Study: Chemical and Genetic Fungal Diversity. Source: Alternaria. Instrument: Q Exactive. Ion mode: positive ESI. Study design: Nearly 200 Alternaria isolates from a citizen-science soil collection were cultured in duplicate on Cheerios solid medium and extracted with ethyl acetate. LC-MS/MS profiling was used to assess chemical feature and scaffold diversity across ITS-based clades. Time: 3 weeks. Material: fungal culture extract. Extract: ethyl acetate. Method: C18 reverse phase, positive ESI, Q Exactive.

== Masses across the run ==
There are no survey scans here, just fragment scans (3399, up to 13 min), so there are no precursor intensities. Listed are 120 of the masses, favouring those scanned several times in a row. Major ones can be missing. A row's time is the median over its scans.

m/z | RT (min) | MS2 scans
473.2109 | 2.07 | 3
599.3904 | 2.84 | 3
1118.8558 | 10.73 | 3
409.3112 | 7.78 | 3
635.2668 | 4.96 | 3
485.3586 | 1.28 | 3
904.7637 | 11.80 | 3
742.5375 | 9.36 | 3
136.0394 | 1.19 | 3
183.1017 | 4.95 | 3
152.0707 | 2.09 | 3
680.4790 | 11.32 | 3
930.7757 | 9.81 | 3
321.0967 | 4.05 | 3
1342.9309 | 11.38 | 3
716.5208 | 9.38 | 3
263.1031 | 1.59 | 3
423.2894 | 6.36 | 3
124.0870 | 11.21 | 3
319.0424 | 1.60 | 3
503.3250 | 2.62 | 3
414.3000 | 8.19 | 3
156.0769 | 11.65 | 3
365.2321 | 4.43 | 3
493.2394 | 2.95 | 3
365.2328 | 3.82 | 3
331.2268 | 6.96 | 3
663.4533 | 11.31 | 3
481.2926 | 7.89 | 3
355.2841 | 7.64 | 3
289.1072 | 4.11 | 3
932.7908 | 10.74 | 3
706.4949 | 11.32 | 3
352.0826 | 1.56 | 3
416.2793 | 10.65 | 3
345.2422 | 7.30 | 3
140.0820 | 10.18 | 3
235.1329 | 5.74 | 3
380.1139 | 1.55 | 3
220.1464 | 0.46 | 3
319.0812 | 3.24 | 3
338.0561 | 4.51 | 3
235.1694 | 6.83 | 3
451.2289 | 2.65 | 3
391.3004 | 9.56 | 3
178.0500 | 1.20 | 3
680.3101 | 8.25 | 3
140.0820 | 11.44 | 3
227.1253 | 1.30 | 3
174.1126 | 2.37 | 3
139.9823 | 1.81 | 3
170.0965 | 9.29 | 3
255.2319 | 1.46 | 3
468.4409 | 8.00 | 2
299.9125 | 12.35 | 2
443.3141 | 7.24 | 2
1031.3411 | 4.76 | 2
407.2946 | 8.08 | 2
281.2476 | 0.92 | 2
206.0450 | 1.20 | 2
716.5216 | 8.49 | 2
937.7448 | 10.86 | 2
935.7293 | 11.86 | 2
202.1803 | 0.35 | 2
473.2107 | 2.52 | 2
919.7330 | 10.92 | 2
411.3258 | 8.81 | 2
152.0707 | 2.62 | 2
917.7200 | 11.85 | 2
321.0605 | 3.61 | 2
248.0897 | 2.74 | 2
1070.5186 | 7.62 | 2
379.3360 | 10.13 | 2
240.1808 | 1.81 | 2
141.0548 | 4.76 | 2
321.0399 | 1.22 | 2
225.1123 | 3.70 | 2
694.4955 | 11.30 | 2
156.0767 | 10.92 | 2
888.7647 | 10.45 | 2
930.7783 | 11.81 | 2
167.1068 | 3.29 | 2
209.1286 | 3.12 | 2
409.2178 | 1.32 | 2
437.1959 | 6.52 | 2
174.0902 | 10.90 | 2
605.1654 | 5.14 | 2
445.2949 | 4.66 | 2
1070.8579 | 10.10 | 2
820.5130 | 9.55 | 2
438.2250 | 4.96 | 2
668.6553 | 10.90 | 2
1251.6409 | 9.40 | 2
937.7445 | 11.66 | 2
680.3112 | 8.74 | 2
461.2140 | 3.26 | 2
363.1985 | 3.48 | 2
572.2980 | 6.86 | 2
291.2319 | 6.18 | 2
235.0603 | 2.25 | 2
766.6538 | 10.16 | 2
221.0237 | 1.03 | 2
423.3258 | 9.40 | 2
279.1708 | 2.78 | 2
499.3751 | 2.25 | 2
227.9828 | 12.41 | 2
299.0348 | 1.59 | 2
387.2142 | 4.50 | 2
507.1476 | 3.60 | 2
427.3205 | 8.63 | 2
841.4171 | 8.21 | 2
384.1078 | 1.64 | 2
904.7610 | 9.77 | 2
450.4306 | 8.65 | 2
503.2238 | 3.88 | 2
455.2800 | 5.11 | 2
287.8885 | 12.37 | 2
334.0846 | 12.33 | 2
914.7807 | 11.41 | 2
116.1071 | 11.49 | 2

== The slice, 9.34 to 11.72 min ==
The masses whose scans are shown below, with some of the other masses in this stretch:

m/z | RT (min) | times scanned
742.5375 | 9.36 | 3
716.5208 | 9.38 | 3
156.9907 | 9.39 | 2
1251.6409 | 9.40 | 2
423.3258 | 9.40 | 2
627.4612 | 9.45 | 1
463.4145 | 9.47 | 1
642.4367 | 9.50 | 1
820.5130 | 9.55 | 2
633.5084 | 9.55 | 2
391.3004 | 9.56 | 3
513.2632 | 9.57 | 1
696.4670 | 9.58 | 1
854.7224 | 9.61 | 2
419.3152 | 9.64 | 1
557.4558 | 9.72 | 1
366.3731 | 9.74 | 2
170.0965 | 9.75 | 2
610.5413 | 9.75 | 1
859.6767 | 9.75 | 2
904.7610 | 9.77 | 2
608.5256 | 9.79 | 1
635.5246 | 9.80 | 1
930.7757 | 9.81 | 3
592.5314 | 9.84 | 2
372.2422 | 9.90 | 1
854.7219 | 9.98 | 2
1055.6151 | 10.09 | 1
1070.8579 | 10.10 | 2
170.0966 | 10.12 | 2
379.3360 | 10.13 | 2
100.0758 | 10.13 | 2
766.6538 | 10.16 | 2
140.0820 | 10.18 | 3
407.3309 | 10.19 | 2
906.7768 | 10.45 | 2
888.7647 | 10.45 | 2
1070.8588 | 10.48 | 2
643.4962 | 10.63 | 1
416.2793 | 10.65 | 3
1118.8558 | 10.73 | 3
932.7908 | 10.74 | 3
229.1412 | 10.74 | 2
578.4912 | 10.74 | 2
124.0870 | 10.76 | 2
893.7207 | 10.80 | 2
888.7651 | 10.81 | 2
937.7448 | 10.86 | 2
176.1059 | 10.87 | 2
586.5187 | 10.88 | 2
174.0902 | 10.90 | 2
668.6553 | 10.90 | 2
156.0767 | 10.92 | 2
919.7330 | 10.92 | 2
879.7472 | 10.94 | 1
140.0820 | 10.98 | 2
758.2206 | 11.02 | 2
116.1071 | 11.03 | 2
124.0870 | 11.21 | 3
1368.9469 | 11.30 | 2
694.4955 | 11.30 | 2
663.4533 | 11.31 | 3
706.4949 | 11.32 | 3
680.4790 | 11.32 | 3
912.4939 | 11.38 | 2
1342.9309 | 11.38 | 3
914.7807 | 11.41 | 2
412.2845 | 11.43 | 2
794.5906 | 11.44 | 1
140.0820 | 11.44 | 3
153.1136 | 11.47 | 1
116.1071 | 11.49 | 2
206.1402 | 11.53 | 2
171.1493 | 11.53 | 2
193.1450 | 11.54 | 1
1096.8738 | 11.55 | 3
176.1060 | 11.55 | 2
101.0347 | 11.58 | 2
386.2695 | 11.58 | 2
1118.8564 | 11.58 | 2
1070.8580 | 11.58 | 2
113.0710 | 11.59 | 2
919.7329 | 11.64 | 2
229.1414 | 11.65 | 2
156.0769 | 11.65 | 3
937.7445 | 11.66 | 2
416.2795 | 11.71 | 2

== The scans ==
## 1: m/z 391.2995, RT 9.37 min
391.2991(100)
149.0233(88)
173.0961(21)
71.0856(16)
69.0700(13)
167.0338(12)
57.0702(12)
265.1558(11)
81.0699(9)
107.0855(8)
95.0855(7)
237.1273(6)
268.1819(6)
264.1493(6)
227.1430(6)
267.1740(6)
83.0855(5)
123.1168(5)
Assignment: Ion formula probably C28H39O+. Another ion of the same compound would help confirm this.

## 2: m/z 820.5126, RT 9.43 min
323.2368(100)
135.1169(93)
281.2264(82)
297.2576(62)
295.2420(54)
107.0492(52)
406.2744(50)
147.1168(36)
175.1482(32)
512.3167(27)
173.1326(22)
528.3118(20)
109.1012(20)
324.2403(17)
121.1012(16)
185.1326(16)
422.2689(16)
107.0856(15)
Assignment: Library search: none. No confident formula. Fragments with one fitting formula: 173.1326 C13H17+, 147.1168 C11H15+, 135.1169 C10H15+, 121.1012 C9H13+, 109.1012 C8H13+, 107.0856 C8H11+, 107.0492 C7H7O+.

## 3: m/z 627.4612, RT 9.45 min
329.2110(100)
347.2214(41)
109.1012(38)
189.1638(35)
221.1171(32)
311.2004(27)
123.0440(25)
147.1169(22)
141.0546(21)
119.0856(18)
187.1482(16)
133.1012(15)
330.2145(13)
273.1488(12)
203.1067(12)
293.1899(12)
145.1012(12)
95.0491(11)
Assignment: Ion formula probably C39H63O6+. Confidence 0.81.
Peaks: 95.0491 C6H7O+ | 109.1012 C8H13+ | 119.0856 C9H11+ | 123.0440 C7H7O2+ | 133.1012 C10H13+ | 141.0546 C7H9O3+ | 145.1012 C11H13+ | 147.1169 C11H15+ | 187.1482 C14H19+ | 189.1638 C14H21+ | 203.1067 C13H15O2+ | 221.1171 C13H17O3+ | 273.1488 C17H21O3+ | 293.1899 C21H25O+ | 311.2004 C21H27O2+ | 329.2110 C21H29O3+ | 347.2214 C21H31O4+

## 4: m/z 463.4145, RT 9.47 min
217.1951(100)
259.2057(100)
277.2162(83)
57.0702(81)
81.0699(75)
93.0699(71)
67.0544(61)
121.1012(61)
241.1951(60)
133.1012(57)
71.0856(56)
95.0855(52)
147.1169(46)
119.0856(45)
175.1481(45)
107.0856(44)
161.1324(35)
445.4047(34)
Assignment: Ion formula probably C30H55O3+. Confidence 0.63.
Peaks: 57.0702 C4H9+ | 67.0544 C5H7+ | 71.0856 C5H11+ | 81.0699 C6H9+ | 93.0699 C7H9+ | 95.0855 C7H11+ | 107.0856 C8H11+ | 119.0856 C9H11+ | 121.1012 C9H13+ | 133.1012 C10H13+ | 147.1169 C11H15+ | 161.1324 C12H17+ | 175.1481 C13H19+ | 217.1951 C16H25+ | 241.1951 C18H25+ | 277.2162 C18H29O2+ | 445.4047 C30H53O2+ loss of H2O

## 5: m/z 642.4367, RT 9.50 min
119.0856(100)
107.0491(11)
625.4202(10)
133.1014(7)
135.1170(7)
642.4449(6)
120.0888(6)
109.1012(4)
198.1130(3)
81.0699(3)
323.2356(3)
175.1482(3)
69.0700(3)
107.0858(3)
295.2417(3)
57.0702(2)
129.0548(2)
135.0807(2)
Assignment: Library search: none. Ranked ion formulas (unconfirmed): C38H60NO7+, score 0.73. Top candidate: [M+H]+ of C38H59NO7. Under C38H60NO7+: assigned product ions: 135.1170 C10H15+, 133.1014 C10H13+, 119.0856 C9H11+, 107.0491 C7H7O+.

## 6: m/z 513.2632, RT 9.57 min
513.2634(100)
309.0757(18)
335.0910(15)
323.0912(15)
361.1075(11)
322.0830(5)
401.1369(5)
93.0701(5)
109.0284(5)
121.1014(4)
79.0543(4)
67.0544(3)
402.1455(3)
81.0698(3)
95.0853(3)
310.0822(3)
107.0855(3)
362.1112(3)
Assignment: Ion formula probably C33H37O5+. Confidence 0.83.
Peaks: 67.0544 C5H7+ | 79.0543 C6H7+ | 81.0698 C6H9+ | 93.0701 C7H9+ | 95.0853 C7H11+ | 107.0855 C8H11+ | 109.0284 C6H5O2+ | 121.1014 C9H13+ | 309.0757 C18H13O5+ | 322.0830 C19H14O5+• | 323.0912 C19H15O5+ | 335.0910 C20H15O5+ | 361.1075 C22H17O5+ | 402.1455 C25H22O5+• | 513.2634 C33H37O5+ (precursor)

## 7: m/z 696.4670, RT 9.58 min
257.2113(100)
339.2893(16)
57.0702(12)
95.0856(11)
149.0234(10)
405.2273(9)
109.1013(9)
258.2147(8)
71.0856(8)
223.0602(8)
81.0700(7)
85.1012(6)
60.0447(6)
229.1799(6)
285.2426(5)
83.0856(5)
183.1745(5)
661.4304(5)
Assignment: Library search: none. Ranked ion formulas (unconfirmed): C38H66NO10+, score 0.50. Fragments with one fitting formula: 109.1013 C8H13+, 95.0856 C7H11+, 85.1012 C6H13+, 83.0856 C6H11+, 81.0700 C6H9+, 71.0856 C5H11+, 60.0447 C2H6NO+, 57.0702 C4H9+.

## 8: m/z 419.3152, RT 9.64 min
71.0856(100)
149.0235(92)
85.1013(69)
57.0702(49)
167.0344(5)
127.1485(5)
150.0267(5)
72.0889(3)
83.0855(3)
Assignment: Composition C26H43O4+; not identified further. Confidence 1.00. Class: Benzene and substituted derivatives.
Peaks: 57.0702 C4H9+ | 71.0856 C5H11+ | 85.1013 C6H13+ | 127.1485 C9H19+ | 149.0235 C8H5O3+ | 167.0344 C8H7O4+

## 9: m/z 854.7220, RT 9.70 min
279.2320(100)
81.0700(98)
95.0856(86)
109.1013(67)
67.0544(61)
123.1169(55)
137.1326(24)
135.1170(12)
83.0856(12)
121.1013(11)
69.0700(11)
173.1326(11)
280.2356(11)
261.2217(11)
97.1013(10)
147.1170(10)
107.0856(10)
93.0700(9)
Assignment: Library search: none. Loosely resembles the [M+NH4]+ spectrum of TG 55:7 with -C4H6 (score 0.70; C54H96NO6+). No confident formula. Fragments with one fitting formula: 173.1326 C13H17+, 147.1170 C11H15+, 137.1326 C10H17+, 135.1170 C10H15+, 123.1169 C9H15+, 121.1013 C9H13+, 109.1013 C8H13+, 107.0856 C8H11+, 97.1013 C7H13+, 95.0856 C7H11+, 93.0700 C7H9+, 83.0856 C6H11+, 81.0700 C6H9+, 69.0700 C5H9+, 67.0544 C5H7+.

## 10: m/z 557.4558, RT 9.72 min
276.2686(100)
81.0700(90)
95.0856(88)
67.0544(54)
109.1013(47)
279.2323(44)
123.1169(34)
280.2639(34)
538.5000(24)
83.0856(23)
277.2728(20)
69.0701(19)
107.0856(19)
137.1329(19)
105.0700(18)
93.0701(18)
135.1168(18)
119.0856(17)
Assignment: Composition C36H61O4+; not identified further. Confidence 1.00. Class: Fatty Acyls.
Peaks: 67.0544 C5H7+ | 69.0701 C5H9+ | 81.0700 C6H9+ | 83.0856 C6H11+ | 93.0701 C7H9+ | 95.0856 C7H11+ | 105.0700 C8H9+ | 107.0856 C8H11+ | 109.1013 C8H13+ | 119.0856 C9H11+ | 123.1169 C9H15+ | 135.1168 C10H15+ | 137.1329 C10H17+ | 279.2323 C18H31O2+

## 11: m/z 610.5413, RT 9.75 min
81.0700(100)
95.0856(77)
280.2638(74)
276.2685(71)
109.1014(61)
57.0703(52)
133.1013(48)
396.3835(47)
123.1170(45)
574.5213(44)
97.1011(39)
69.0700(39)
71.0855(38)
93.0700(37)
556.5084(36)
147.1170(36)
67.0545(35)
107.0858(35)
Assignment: Composition C37H72NO5+; not identified further. Confidence 0.96.
Peaks: 57.0703 C4H9+ | 67.0545 C5H7+ | 69.0700 C5H9+ | 71.0855 C5H11+ | 81.0700 C6H9+ | 93.0700 C7H9+ | 95.0856 C7H11+ | 97.1011 C7H13+ | 107.0858 C8H11+ | 109.1014 C8H13+ | 123.1170 C9H15+ | 133.1013 C10H13+ | 147.1170 C11H15+ | 276.2685 C19H34N+ | 280.2638 C18H34NO+ | 396.3835 C25H50NO2+ | 556.5084 C37H66NO2+ loss of 3 H2O | 574.5213 C37H68NO3+ loss of 2 H2O

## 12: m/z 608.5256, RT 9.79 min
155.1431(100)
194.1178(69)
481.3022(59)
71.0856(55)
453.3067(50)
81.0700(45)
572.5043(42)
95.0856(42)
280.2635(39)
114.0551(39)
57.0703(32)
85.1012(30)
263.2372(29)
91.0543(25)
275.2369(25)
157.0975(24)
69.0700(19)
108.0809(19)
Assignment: Ion formula probably C37H70NO5+. Confidence 0.59.
Peaks: 57.0703 C4H9+ | 69.0700 C5H9+ | 71.0856 C5H11+ | 81.0700 C6H9+ | 85.1012 C6H13+ | 91.0543 C7H7+ | 95.0856 C7H11+ | 155.1431 C10H19O+ | 194.1178 C11H16NO2+ | 263.2372 C18H31O+ | 275.2369 C19H31O+ | 280.2635 C18H34NO+ | 572.5043 C37H66NO3+ loss of 2 H2O

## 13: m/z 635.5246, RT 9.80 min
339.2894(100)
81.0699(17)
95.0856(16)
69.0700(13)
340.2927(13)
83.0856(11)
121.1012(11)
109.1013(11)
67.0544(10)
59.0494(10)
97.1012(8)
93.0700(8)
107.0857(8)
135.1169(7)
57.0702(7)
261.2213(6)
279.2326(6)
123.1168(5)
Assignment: Ion formula probably C39H71O6+.
Peaks: 57.0702 C4H9+ | 59.0494 C3H7O+ | 67.0544 C5H7+ | 69.0700 C5H9+ | 81.0699 C6H9+ | 83.0856 C6H11+ | 93.0700 C7H9+ | 95.0856 C7H11+ | 97.1012 C7H13+ | 107.0857 C8H11+ | 109.1013 C8H13+ | 121.1012 C9H13+ | 123.1168 C9H15+ | 135.1169 C10H15+ | 261.2213 C18H29O+ | 279.2326 C18H31O2+ | 339.2894 C21H39O3+

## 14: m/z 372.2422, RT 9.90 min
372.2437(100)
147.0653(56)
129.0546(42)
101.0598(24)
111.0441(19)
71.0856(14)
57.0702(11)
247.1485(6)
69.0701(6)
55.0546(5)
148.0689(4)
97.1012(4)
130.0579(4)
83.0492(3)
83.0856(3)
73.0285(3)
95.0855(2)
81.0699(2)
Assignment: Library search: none. No confident formula. Fragments with one fitting formula: 147.0653 C6H11O4+, 129.0546 C6H9O3+, 111.0441 C6H7O2+, 101.0598 C5H9O2+, 97.1012 C7H13+, 83.0856 C6H11+, 83.0492 C5H7O+, 73.0285 C3H5O2+, 71.0856 C5H11+, 69.0701 C5H9+, 57.0702 C4H9+, 55.0546 C4H7+.

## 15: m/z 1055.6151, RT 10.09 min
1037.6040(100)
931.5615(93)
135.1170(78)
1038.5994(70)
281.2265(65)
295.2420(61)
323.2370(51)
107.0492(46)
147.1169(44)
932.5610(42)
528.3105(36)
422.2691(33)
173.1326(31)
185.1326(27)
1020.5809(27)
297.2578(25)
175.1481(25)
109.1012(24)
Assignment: Ion formula probably C68H83N2O8+. Another ion of the same compound would help confirm this. Confidence 0.70.
Peaks: 107.0492 C7H7O+ | 109.1012 C8H13+ | 135.1170 C10H15+ | 147.1169 C11H15+ | 173.1326 C13H17+ | 175.1481 C13H19+ | 185.1326 C14H17+ | 281.2265 C21H29+ | 295.2420 C22H31+ | 297.2578 C22H33+ | 323.2370 C23H31O+ | 422.2691 C27H36NO3+ | 931.5615 C61H75N2O6+ | 932.5610 C65H74NO4+ | 1020.5809 C68H78NO7+ loss of H2O + NH3 | 1037.6040 C68H81N2O7+ loss of H2O

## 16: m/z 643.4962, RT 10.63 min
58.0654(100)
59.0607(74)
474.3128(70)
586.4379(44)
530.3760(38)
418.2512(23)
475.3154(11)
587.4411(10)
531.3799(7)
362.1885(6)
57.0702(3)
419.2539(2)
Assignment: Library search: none. Ranked ion formulas (unconfirmed): C39H68N2O3P+, score 0.09. Fragments with one fitting formula: 59.0607 C2H7N2+, 58.0654 C3H8N+.

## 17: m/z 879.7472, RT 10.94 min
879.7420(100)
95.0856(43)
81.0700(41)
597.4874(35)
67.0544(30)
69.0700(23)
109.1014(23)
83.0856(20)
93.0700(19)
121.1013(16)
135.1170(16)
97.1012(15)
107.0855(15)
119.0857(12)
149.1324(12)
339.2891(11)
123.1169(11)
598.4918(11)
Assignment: Ion formula probably C57H99O6+. This scan alone may not settle the call. Confidence 0.57.
Peaks: 67.0544 C5H7+ | 69.0700 C5H9+ | 81.0700 C6H9+ | 83.0856 C6H11+ | 93.0700 C7H9+ | 95.0856 C7H11+ | 97.1012 C7H13+ | 107.0855 C8H11+ | 109.1014 C8H13+ | 119.0857 C9H11+ | 121.1013 C9H13+ | 123.1169 C9H15+ | 135.1170 C10H15+ | 149.1324 C11H17+ | 339.2891 C21H39O3+ | 597.4874 C39H65O4+ | 879.7420 C57H99O6+ (precursor)

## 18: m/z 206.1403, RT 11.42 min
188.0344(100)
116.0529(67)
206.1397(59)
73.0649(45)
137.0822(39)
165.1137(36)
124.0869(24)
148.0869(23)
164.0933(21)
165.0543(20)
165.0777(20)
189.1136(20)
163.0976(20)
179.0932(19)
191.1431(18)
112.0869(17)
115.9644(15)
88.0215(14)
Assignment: Ion formula probably C10H16N5+. Another ion of the same compound would help confirm this.

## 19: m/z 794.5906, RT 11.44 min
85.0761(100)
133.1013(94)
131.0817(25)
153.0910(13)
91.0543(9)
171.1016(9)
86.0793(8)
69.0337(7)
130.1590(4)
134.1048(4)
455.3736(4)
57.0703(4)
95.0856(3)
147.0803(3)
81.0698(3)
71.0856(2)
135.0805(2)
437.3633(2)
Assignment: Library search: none. No confident formula. Fragments with one fitting formula: 171.1016 C9H15O3+, 153.0910 C9H13O2+, 133.1013 C10H13+, 131.0817 C5H11N2O2+, 91.0543 C7H7+, 85.0761 C4H9N2+, 69.0337 C4H5O+.

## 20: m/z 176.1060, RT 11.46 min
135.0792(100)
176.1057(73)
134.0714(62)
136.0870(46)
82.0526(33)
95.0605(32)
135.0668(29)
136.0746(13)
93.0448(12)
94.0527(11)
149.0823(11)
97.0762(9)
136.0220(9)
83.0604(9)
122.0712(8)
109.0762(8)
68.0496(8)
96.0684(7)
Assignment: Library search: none. No confident formula. Fragments with one fitting formula: 149.0823 C7H9N4+, 136.0870 C7H10N3+, 135.0668 C6H7N4+, 134.0714 C7H8N3+, 122.0712 C6H8N3+, 109.0762 C6H9N2+, 68.0496 C4H6N+.

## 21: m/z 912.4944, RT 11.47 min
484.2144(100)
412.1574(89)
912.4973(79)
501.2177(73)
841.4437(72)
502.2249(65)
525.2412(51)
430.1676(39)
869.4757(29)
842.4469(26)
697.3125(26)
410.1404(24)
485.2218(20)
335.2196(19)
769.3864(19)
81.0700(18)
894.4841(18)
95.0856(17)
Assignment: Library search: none. No confident formula. Losses from the precursor: H2O to 894.4841. Fragments with one fitting formula: 95.0856 C7H11+, 81.0700 C6H9+.

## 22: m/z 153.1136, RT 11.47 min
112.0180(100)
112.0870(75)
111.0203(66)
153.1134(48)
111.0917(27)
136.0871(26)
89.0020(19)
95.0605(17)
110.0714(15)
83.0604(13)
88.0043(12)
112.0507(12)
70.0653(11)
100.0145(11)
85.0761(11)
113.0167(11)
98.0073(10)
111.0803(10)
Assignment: Composition C7H13N4+; not identified further.

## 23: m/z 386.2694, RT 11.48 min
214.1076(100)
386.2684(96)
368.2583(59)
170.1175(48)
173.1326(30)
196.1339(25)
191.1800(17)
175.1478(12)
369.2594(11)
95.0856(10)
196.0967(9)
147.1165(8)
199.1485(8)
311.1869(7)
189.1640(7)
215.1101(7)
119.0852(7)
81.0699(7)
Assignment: C24H36NO3+; most likely C24H35NO3 as [M+H]+. No structure assigned. Confidence 0.91.
Peaks: 81.0699 C6H9+ | 95.0856 C7H11+ | 119.0852 C9H11+ | 147.1165 C11H15+ | 170.1175 C9H16NO2+ | 173.1326 C13H17+ | 175.1478 C13H19+ | 189.1640 C14H21+ | 191.1800 C14H23+ | 196.0967 C10H14NO3+ | 196.1339 C11H18NO2+ | 199.1485 C15H19+ | 368.2583 C24H34NO2+ loss of H2O | 386.2684 C24H36NO3+ (precursor)

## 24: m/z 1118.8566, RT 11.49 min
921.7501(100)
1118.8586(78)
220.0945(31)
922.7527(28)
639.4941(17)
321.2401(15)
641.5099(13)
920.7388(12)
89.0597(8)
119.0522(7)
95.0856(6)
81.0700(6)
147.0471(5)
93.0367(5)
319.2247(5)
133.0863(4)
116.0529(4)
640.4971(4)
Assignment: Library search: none. No confident formula. Fragments with one fitting formula: 95.0856 C7H11+, 89.0597 C4H9O2+, 81.0700 C6H9+.

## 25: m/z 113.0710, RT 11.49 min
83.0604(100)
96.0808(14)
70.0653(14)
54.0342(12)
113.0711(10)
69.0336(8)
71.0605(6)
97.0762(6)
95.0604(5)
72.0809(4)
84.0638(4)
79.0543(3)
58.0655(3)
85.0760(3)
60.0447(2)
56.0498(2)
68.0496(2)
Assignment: C5H9N2O+; most likely C5H8N2O as [M+H]+. No structure assigned. Confidence 0.76.
Peaks: 54.0342 C3H4N+ loss of C2H5NO | 69.0336 C4H5O+ loss of CH4N2 | 70.0653 C4H8N+ loss of HNCO | 71.0605 C3H7N2+ loss of C2H2O | 83.0604 C4H7N2+ loss of CH2O | 95.0604 C5H7N2+ loss of H2O | 113.0711 C5H9N2O+ (precursor)

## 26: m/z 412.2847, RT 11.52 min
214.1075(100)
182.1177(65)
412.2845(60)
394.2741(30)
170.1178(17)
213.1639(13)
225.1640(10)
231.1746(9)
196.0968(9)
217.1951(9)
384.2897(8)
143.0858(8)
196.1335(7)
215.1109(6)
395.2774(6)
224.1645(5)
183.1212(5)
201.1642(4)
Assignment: Composition C26H38NO3+; not identified further. Confidence 0.99. Class: Prenol lipids.
Peaks: 143.0858 C11H11+ | 170.1178 C9H16NO2+ | 182.1177 C10H16NO2+ | 196.0968 C10H14NO3+ | 196.1335 C11H18NO2+ | 201.1642 C15H21+ | 213.1639 C16H21+ | 217.1951 C16H25+ | 224.1645 C13H22NO2+ | 225.1640 C17H21+ | 231.1746 C16H23O+ | 384.2897 C25H38NO2+ loss of CO | 394.2741 C26H36NO2+ loss of H2O | 412.2845 C26H38NO3+ (precursor)

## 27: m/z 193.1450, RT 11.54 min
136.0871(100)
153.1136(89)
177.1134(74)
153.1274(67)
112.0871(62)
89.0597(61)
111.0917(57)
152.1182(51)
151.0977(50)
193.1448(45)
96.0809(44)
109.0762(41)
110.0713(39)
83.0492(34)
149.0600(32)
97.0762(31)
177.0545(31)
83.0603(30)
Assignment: Ion formula probably C10H17N4+. The call may need more than this one scan. Confidence 0.67.
Peaks: 83.0603 C4H7N2+ | 96.0809 C6H10N+ loss of C4H7N3 | 97.0762 C5H9N2+ loss of C5H8N2 | 109.0762 C6H9N2+ loss of C4H8N2 | 110.0713 C5H8N3+ loss of C5H9N | 111.0917 C6H11N2+ loss of C4H6N2 | 112.0871 C5H10N3+ loss of C5H7N | 136.0871 C7H10N3+ loss of C3H7N | 151.0977 C7H11N4+ loss of C3H6 | 152.1182 C8H14N3+ loss of C2H3N | 153.1136 C7H13N4+ loss of C3H4 | 193.1448 C10H17N4+ (precursor)

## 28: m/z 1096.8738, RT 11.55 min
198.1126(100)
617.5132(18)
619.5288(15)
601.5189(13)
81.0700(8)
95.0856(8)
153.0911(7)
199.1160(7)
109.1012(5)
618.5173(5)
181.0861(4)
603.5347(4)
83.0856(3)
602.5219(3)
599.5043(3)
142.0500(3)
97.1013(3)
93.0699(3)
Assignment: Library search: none. No confident formula. Fragments with one fitting formula: 153.0911 C9H13O2+, 95.0856 C7H11+, 81.0700 C6H9+.

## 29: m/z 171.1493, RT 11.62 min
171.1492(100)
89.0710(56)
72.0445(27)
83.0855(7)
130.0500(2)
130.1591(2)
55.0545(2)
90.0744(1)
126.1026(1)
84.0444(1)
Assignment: C9H19N2O+; most likely C9H18N2O as [M+H]+. No structure assigned. Confidence 0.90.
Chance of each structure for C9H18N2O [M+H]+: 3-Cyclohexyl-1,1-dimethylurea, CN(C)C(=O)NC1CCCCC1, p=28% | other, p=72%
Peaks: 72.0445 C3H6NO+ loss of C6H13N | 83.0855 C6H11+ loss of C3H8N2O | 89.0710 C3H9N2O+ loss of C6H10 | 171.1492 C9H19N2O+ (precursor)

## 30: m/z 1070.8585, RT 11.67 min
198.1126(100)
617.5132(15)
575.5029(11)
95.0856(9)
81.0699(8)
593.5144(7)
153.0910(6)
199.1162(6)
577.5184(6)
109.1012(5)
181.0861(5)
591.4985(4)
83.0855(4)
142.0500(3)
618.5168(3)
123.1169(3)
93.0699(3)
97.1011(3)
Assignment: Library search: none. No confident formula. Fragments with one fitting formula: 153.0910 C9H13O2+, 109.1012 C8H13+, 95.0856 C7H11+, 81.0699 C6H9+.

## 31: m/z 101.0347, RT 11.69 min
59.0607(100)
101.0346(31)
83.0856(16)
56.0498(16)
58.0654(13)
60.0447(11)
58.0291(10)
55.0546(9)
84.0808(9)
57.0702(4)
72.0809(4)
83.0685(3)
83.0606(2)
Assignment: C3H5N2O2+; most likely C3H4N2O2 as [M+H]+. No structure assigned. Some main peaks are unassigned, so the spectrum may be mixed.

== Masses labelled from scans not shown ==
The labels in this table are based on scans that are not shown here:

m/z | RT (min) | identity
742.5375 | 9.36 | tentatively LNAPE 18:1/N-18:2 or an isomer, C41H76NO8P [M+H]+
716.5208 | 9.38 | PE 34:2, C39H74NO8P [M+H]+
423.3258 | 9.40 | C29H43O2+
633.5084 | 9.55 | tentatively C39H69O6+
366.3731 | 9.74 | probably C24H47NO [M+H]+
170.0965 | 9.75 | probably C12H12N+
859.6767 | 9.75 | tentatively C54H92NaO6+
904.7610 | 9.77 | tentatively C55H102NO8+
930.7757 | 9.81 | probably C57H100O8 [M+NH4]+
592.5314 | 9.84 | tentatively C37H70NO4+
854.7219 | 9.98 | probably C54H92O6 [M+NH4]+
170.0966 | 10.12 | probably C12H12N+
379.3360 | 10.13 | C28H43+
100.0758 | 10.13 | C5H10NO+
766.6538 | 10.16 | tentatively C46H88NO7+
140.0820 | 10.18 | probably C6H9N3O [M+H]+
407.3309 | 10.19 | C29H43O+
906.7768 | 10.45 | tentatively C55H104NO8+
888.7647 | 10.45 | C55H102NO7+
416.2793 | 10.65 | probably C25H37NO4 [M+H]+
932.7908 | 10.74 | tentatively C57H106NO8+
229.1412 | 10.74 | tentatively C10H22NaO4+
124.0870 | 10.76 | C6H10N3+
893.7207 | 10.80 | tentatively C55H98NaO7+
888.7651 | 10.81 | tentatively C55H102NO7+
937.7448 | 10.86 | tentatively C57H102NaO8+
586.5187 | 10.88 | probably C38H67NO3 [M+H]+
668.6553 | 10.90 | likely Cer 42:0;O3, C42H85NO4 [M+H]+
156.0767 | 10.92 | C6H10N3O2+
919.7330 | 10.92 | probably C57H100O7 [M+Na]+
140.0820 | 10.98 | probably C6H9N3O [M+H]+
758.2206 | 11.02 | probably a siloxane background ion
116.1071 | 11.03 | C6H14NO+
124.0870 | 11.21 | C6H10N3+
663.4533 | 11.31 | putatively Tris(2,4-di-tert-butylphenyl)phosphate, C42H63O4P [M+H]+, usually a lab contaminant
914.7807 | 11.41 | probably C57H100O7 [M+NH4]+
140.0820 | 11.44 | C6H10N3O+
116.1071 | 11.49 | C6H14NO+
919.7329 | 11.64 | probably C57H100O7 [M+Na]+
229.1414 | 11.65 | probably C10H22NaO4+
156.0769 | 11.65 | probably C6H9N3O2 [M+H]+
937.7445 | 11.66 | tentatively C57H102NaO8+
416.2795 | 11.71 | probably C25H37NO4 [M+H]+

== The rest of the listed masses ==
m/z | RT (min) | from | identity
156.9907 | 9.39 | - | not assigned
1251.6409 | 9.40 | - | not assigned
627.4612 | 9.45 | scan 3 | tentatively C39H63O6+
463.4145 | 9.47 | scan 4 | tentatively C30H55O3+
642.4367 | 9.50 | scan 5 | not assigned
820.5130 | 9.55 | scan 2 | not assigned
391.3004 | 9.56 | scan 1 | tentatively C28H39O+
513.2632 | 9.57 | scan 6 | tentatively C33H37O5+
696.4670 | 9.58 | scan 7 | not assigned
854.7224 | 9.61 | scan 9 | not assigned
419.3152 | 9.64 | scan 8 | C26H43O4+
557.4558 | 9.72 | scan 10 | C36H61O4+
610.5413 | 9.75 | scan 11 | C37H72NO5+
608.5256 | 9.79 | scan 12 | tentatively C37H70NO5+
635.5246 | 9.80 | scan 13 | tentatively C39H71O6+
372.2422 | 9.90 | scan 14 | not assigned
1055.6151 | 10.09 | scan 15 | tentatively C68H83N2O8+
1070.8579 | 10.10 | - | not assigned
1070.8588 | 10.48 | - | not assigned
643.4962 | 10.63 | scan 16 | not assigned
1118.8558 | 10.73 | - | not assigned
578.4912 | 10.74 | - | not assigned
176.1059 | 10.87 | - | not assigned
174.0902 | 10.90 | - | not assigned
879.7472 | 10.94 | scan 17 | tentatively C57H99O6+
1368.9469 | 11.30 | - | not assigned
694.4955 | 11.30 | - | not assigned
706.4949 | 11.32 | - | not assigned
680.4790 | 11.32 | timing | probably [M+NH4]+ of the molecule that gives 663.4533 (putatively Tris(2,4-di-tert-butylphenyl)phosphate), usually a lab contaminant
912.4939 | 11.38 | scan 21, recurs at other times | not assigned (perhaps background, or a peak's tail)
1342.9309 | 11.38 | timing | probably [2M+NH4]+ of the molecule that gives 663.4533 (putatively Tris(2,4-di-tert-butylphenyl)phosphate), usually a lab contaminant
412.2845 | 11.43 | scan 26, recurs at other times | C26H38NO3+ (perhaps background, or a peak's tail)
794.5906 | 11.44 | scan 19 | not assigned
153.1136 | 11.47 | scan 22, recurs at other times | probably C7H13N4+ (perhaps background, or a peak's tail)
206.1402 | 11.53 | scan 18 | tentatively C10H16N5+
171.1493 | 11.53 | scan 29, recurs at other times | probably C9H18N2O [M+H]+ (perhaps background, or a peak's tail)
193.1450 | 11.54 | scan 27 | tentatively C10H17N4+
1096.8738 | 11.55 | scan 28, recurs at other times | not assigned (perhaps background, or a peak's tail)
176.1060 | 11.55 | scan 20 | not assigned
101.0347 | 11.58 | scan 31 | probably C3H4N2O2 [M+H]+ (the spectrum may be mixed)
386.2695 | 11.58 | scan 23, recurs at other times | probably C24H35NO3 [M+H]+ (perhaps background, or a peak's tail)
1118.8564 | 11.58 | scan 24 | not assigned
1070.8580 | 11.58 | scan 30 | not assigned
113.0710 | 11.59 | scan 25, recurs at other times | probably C5H8N2O [M+H]+ (perhaps background, or a peak's tail)

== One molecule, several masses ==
- At 11.31 min, 3 masses probably come from one molecule, putatively Tris(2,4-di-tert-butylphenyl)phosphate (C42H63O4P), usually a lab contaminant: 663.4533 [M+H]+, 680.4790 [M+NH4]+ and 1342.9309 [2M+NH4]+.